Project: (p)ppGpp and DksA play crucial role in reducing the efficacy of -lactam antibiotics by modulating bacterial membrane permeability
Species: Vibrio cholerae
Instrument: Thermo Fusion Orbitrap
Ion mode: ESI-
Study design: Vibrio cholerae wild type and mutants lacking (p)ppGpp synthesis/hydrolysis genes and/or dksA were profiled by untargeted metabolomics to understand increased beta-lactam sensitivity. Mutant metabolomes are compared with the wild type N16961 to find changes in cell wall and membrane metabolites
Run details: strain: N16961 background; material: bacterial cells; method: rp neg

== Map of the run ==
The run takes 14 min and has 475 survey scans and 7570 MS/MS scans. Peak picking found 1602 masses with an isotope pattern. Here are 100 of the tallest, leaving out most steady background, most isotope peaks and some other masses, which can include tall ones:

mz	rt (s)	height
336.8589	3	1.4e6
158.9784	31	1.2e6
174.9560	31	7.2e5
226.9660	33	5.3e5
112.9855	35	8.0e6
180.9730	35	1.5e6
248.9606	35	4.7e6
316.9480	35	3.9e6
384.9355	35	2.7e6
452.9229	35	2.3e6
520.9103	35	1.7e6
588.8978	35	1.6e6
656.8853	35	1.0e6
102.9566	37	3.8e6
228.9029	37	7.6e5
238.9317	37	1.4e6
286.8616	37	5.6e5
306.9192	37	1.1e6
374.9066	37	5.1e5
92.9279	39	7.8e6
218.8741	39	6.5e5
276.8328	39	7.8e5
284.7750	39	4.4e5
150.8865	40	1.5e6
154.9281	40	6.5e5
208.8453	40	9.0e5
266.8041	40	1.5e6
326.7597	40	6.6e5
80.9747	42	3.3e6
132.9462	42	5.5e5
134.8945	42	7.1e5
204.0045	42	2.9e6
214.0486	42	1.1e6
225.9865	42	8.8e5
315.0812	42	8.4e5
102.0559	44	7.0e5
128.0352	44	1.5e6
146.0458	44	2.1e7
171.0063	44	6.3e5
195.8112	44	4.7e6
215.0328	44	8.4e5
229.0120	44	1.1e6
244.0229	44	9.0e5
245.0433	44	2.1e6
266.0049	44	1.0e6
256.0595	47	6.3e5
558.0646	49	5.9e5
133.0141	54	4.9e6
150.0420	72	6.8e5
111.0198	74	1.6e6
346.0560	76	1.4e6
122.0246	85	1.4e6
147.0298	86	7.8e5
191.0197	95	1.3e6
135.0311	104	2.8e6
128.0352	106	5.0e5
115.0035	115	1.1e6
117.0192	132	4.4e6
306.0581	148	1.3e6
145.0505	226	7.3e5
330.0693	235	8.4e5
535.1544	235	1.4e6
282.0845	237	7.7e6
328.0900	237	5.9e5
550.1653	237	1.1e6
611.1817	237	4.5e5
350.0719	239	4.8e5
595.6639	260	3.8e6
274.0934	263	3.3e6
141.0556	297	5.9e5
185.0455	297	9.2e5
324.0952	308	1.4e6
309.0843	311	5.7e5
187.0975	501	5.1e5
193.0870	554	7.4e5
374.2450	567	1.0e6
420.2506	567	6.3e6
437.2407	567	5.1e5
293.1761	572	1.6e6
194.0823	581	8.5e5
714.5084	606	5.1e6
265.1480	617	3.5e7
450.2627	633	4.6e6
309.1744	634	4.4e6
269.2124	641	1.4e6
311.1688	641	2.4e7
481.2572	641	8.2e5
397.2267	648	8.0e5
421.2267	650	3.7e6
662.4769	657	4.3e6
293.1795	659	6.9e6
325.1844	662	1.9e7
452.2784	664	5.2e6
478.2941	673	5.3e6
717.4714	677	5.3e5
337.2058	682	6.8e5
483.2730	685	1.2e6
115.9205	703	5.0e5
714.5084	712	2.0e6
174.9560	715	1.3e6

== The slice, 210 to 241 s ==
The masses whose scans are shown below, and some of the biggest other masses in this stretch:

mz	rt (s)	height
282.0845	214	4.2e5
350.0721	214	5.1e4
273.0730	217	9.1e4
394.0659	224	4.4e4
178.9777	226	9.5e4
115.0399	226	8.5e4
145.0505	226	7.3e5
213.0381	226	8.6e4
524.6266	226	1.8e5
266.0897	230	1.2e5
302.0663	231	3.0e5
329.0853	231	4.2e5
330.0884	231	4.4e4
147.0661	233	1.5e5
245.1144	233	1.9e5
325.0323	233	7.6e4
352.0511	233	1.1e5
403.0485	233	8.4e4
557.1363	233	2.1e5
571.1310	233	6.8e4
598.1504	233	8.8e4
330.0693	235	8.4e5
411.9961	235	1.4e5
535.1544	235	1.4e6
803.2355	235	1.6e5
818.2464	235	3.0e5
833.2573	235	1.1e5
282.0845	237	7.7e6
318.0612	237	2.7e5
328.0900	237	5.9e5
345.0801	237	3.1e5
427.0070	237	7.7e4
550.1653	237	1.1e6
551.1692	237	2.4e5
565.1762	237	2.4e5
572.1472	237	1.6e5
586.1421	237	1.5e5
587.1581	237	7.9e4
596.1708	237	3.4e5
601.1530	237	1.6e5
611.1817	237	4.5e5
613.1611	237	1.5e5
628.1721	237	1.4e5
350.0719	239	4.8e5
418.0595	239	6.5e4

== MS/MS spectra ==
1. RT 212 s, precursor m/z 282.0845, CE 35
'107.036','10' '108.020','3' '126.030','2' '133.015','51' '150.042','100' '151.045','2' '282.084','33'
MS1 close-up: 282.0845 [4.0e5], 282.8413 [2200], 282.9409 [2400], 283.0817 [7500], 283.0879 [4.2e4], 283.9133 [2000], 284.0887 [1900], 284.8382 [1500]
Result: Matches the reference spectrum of Guanosine. Formula C10H13N5O5, ion [M-H]-, structure Nc1nc(=O)c2ncn(C3OC(CO)C(O)C3O)c2[nH]1. Belongs to Purine nucleosides.
Fragment ions: 107.036 C4H3N4-; 108.020 C4H2N3O-; 126.030 C4H4N3O2-; 150.042 C5H4N5O- (*n1cnc2c(=O)nc(N)[nH]c21); 282.084 C10H12N5O5- (precursor)

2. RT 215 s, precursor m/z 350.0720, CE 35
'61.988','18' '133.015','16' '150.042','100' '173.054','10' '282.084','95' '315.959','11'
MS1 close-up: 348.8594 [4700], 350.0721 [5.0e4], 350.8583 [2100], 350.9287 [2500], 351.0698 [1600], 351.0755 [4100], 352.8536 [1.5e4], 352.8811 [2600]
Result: Comes out with scan 1, and the two masses fit one molecule, C10H13N5O5, as [M-H]- there and [M-H+HCOONa]- here. That would make the ion C11H13N5NaO7-.
Fragment ions: 150.042 C5H4N5O-; 282.084 C10H12N5O5-

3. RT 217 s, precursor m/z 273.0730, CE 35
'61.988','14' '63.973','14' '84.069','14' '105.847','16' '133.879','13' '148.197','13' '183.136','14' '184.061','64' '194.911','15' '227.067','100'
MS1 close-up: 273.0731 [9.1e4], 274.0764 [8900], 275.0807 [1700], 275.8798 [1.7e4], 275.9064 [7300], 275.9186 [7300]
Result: Ion formula C10H13N2O7-; adduct and structure open. (p = 1.00).
Fragment ions: 184.061 C8H10NO4-; 227.067 C9H11N2O5-

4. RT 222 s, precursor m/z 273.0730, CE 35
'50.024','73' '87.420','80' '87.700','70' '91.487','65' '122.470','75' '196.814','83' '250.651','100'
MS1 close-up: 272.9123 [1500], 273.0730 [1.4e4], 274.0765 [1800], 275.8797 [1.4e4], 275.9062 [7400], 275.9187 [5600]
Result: Ion formula C10H13N2O7-; adduct and structure open. A better scan would help confirm this. Much of the strong signal is not assigned to this ion.

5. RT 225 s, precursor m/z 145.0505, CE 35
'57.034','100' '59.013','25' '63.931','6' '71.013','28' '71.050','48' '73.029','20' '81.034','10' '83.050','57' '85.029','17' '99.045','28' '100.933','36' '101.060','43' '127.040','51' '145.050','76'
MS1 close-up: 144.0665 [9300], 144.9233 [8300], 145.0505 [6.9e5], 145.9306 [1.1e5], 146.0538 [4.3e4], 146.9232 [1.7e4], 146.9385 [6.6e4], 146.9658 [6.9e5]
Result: Ion formula C6H9O4-; adduct and structure open. (p = 1.00).
Fragment ions: 57.034 C3H5O-; 59.013 C2H3O2-; 71.013 C3H3O2-; 71.050 C4H7O-; 73.029 C3H5O2-; 81.034 C5H5O-; 83.050 C5H7O-; 85.029 C4H5O2-; 99.045 C5H7O2-; 101.060 C5H9O2-; 127.040 C6H7O3-; 145.050 C6H9O4- (precursor)

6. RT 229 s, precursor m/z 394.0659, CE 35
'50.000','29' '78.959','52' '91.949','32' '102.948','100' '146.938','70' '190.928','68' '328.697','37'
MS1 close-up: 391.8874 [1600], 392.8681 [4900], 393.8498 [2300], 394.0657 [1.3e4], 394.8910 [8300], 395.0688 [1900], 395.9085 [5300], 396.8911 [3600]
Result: Likely inorganic or metal-containing ion. (p = 0.65)

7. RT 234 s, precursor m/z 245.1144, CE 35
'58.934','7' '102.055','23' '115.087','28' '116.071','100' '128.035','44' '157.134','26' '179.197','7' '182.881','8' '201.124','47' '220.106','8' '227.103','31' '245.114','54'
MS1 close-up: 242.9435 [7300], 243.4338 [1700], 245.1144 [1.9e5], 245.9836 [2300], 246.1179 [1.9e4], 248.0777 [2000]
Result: C10H18N2O5, seen as [M-H]-. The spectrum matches Val-Glu, CC(C)C(N)C(=O)NC(CCC(=O)O)C(=O)O (MSI level 2). Compound class: Organic acids and derivatives > Carboxylic acids and derivatives.
Fragment ions: 102.055 C4H8NO2-; 115.087 C5H11N2O- (*NC(=O)C(N)C(C)C); 116.071 C5H10NO2-; 128.035 C5H6NO3-; 157.134 C8H17N2O-; 201.124 C9H17N2O3-; 227.103 C10H15N2O4-; 245.114 C10H17N2O5- (precursor)

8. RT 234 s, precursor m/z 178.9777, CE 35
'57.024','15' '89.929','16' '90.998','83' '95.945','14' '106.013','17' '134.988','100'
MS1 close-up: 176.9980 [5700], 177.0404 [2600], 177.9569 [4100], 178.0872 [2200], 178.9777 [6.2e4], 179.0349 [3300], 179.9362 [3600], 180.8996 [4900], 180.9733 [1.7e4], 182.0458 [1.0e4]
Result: Likely inorganic or metal-containing ion. A better scan would help confirm this. (p = 0.78)

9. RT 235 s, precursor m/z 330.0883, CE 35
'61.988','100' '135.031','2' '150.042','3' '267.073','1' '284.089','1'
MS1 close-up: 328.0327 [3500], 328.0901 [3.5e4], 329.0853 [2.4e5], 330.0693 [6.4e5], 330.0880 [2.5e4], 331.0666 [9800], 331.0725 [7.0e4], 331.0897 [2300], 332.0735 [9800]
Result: Tentative formulas, best first: C19H12N3O3-, score 0.52. The spectrum may be mixed.

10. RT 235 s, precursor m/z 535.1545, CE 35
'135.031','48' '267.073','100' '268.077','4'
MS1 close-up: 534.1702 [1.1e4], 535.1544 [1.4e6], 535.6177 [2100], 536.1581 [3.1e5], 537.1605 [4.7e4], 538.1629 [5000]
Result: Ion formula C20H23N8O10-; adduct and structure open. (p = 0.99). Likely class: Purine nucleosides.
Fragment ions: 135.031 C5H3N4O-

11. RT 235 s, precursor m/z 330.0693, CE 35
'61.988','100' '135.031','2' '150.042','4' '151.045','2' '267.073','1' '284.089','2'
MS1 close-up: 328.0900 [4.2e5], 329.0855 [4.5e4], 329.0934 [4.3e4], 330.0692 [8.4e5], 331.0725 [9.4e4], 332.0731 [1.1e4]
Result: Precursor ion composition C10H12N5O8-; no structure assigned.
Fragment ions: 150.042 C5H4N5O-

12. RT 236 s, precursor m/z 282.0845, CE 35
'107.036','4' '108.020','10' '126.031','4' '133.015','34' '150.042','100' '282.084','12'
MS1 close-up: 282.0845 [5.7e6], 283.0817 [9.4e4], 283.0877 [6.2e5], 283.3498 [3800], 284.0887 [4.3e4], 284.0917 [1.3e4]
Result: C10H13N5O5, seen as [M-H]-. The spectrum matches Guanosine, Nc1nc(=O)c2ncn(C3OC(CO)C(O)C3O)c2[nH]1 (MSI level 2). (Purine nucleosides).
Fragment ions: 107.036 C4H3N4-; 108.020 C4H2N3O-; 126.031 C4H4N3O2-; 150.042 C5H4N5O- (*n1cnc2c(=O)nc(N)[nH]c21); 282.084 C10H12N5O5- (precursor)

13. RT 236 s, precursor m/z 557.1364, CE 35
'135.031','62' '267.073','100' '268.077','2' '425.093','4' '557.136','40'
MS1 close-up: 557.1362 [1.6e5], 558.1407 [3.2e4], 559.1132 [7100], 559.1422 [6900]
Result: Ion formula C20H22N8NaO10-; adduct and structure open. This ion alone may not settle the call. (p = 0.97).
Fragment ions: 135.031 C5H3N4O-; 267.073 C10H11N4O5-; 557.136 C20H22N8NaO10- (precursor)

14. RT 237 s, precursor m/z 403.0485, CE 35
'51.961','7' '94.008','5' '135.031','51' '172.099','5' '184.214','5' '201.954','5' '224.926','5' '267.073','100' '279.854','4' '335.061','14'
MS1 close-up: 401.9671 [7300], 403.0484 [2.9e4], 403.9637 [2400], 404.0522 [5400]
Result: Tentative formulas, best first: C13H16N4O7PS-, score 0.13.

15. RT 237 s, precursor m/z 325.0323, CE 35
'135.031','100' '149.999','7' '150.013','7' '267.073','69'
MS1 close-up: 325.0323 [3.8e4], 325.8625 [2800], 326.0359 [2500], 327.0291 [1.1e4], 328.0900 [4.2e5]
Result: Ion formula C10H11ClN4NaO5-; adduct and structure open. This ion alone may not settle the call. (p = 0.98).
Fragment ions: 135.031 C5H3N4O-; 267.073 C10H11N4O5-

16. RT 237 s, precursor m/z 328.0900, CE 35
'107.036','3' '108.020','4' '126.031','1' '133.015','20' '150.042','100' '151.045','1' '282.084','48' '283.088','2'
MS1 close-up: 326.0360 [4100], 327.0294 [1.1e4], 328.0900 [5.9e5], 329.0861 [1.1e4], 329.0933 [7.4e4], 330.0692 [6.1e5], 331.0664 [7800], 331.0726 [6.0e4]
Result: Elutes with scan 12, and together they fit one molecule, C10H13N5O5, as [M-H]- there and [M+HCOO]- here. The ion is then C11H14N5O7-.
Fragment ions: 108.020 C4H2N3O-; 150.042 C5H4N5O-; 282.084 C10H12N5O5-

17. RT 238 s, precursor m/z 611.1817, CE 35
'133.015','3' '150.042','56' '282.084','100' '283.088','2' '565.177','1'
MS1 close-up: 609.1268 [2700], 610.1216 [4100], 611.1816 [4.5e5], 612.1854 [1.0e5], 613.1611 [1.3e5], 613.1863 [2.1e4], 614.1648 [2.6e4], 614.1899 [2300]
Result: Ion formula C21H27N10O12-; adduct and structure open. This ion alone may not settle the call. (p = 0.96).
Fragment ions: 150.042 C5H4N5O-; 282.084 C10H12N5O5-

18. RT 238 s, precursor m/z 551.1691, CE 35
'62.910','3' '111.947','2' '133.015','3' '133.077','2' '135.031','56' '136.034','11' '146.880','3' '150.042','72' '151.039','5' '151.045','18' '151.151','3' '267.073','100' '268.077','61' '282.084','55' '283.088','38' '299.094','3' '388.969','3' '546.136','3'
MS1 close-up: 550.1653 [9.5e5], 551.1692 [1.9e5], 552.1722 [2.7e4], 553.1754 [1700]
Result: No confident match or formula.

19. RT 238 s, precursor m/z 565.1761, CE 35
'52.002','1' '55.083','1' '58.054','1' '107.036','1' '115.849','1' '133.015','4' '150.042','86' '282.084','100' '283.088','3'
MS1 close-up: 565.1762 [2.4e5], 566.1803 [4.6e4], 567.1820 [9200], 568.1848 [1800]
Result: Comes out with scan 12, and together they fit one molecule, C10H13N5O5, as [M-H]- there and [2M-H]- here. That would make the ion C20H25N10O10-.
Fragment ions: 150.042 C5H4N5O-; 282.084 C10H12N5O5-

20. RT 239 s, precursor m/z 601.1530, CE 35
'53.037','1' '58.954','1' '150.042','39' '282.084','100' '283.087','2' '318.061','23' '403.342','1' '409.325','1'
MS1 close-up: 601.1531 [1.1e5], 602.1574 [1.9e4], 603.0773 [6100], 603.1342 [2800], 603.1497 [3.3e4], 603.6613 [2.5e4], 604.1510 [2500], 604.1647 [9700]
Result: Appears at about the same time as scan 17, and together they fit one molecule, C20H26N10O10, as [M+HCOO]- there and [M+Cl]- here. So this ion is probably C20H26ClN10O10-.
Fragment ions: 150.042 C5H4N5O-; 282.084 C10H12N5O5-

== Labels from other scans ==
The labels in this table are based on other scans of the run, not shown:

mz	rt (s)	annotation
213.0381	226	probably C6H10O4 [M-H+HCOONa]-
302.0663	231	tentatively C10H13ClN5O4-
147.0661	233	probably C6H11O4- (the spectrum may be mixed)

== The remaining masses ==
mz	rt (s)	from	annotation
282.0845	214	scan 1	putatively Guanosine, C10H13N5O5 [M-H]-
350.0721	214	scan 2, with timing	probably [M-H+HCOONa]- of the molecule that gives 282.0845 (putatively Guanosine)
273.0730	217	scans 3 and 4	C10H13N2O7-
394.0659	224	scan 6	probably an inorganic or metal-containing ion
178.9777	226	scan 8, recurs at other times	probably an inorganic or metal-containing ion (perhaps background, or a peak's tail)
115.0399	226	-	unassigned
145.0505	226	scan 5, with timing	probably [M-H]- of the molecule that gives 213.0381 (C6H10O4)
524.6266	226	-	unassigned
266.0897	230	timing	probably [M-H]- of the molecule that gives 302.0663 (tentatively C10H13N5O4)
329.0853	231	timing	probably [M+NO3]- of the molecule that gives 302.0663 (tentatively C10H13N5O4)
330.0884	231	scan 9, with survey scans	probably an isotope peak of 329.0853
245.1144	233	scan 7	putatively Val-Glu, C10H18N2O5 [M-H]-
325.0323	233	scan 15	probably C10H11ClN4NaO5-
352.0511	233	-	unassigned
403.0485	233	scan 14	unassigned
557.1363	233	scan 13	probably C20H22N8NaO10-
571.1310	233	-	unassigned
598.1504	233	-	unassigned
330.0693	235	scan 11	C10H12N5O8-
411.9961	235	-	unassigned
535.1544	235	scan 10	C20H23N8O10-
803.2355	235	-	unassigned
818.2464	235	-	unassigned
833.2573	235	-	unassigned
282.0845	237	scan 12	putatively Guanosine, C10H13N5O5 [M-H]-
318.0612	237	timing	probably [M+Cl]- of the molecule that gives 282.0845 (putatively Guanosine)
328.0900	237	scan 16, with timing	probably [M+HCOO]- of the molecule that gives 282.0845 (putatively Guanosine)
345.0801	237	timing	probably [M+NO3]- of the molecule that gives 282.0845 (putatively Guanosine)
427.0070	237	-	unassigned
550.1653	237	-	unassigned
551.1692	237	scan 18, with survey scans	probably an isotope peak of 550.1653
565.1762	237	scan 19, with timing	probably [2M-H]- of the molecule that gives 282.0845 (putatively Guanosine)
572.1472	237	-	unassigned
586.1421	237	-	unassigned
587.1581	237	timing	probably [2M+Na-2H]- of the molecule that gives 282.0845 (putatively Guanosine)
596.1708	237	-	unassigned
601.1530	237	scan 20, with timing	probably [M+Cl]- of the molecule that gives 611.1817 (C20H26N10O10)
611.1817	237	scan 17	probably C21H27N10O12-, which with 601.1530 and 628.1721 fits [M+HCOO]- of C20H26N10O10
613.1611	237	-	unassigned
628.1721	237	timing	probably [M+NO3]- of the molecule that gives 611.1817 (C20H26N10O10)
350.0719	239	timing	probably [M-H+HCOONa]- of the molecule that gives 282.0845 (putatively Guanosine)
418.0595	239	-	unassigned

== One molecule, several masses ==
- At 214 s, 2 masses probably come from one molecule, putatively Guanosine (C10H13N5O5): 282.0845 [M-H]- and 350.0721 [M-H+HCOONa]-.
- At 226 s, 2 masses probably come from one molecule, C6H10O4: 213.0381 [M-H+HCOONa]- and 145.0505 [M-H]-.
- At 231 s, 3 masses probably come from one molecule, C10H13N5O4: 302.0663 [M+Cl]-, 266.0897 [M-H]- and 329.0853 [M+NO3]-.
- At 237 s, 7 masses probably come from one molecule, putatively Guanosine (C10H13N5O5): 282.0845 [M-H]-, 328.0900 [M+HCOO]-, 318.0612 [M+Cl]-, 345.0801 [M+NO3]-, 350.0719 [M-H+HCOONa]-, 565.1762 [2M-H]- and 587.1581 [2M+Na-2H]-.
- At 237 s, 3 masses probably come from one molecule, C20H26N10O10: 611.1817 [M+HCOO]-, 601.1530 [M+Cl]- and 628.1721 [M+NO3]-.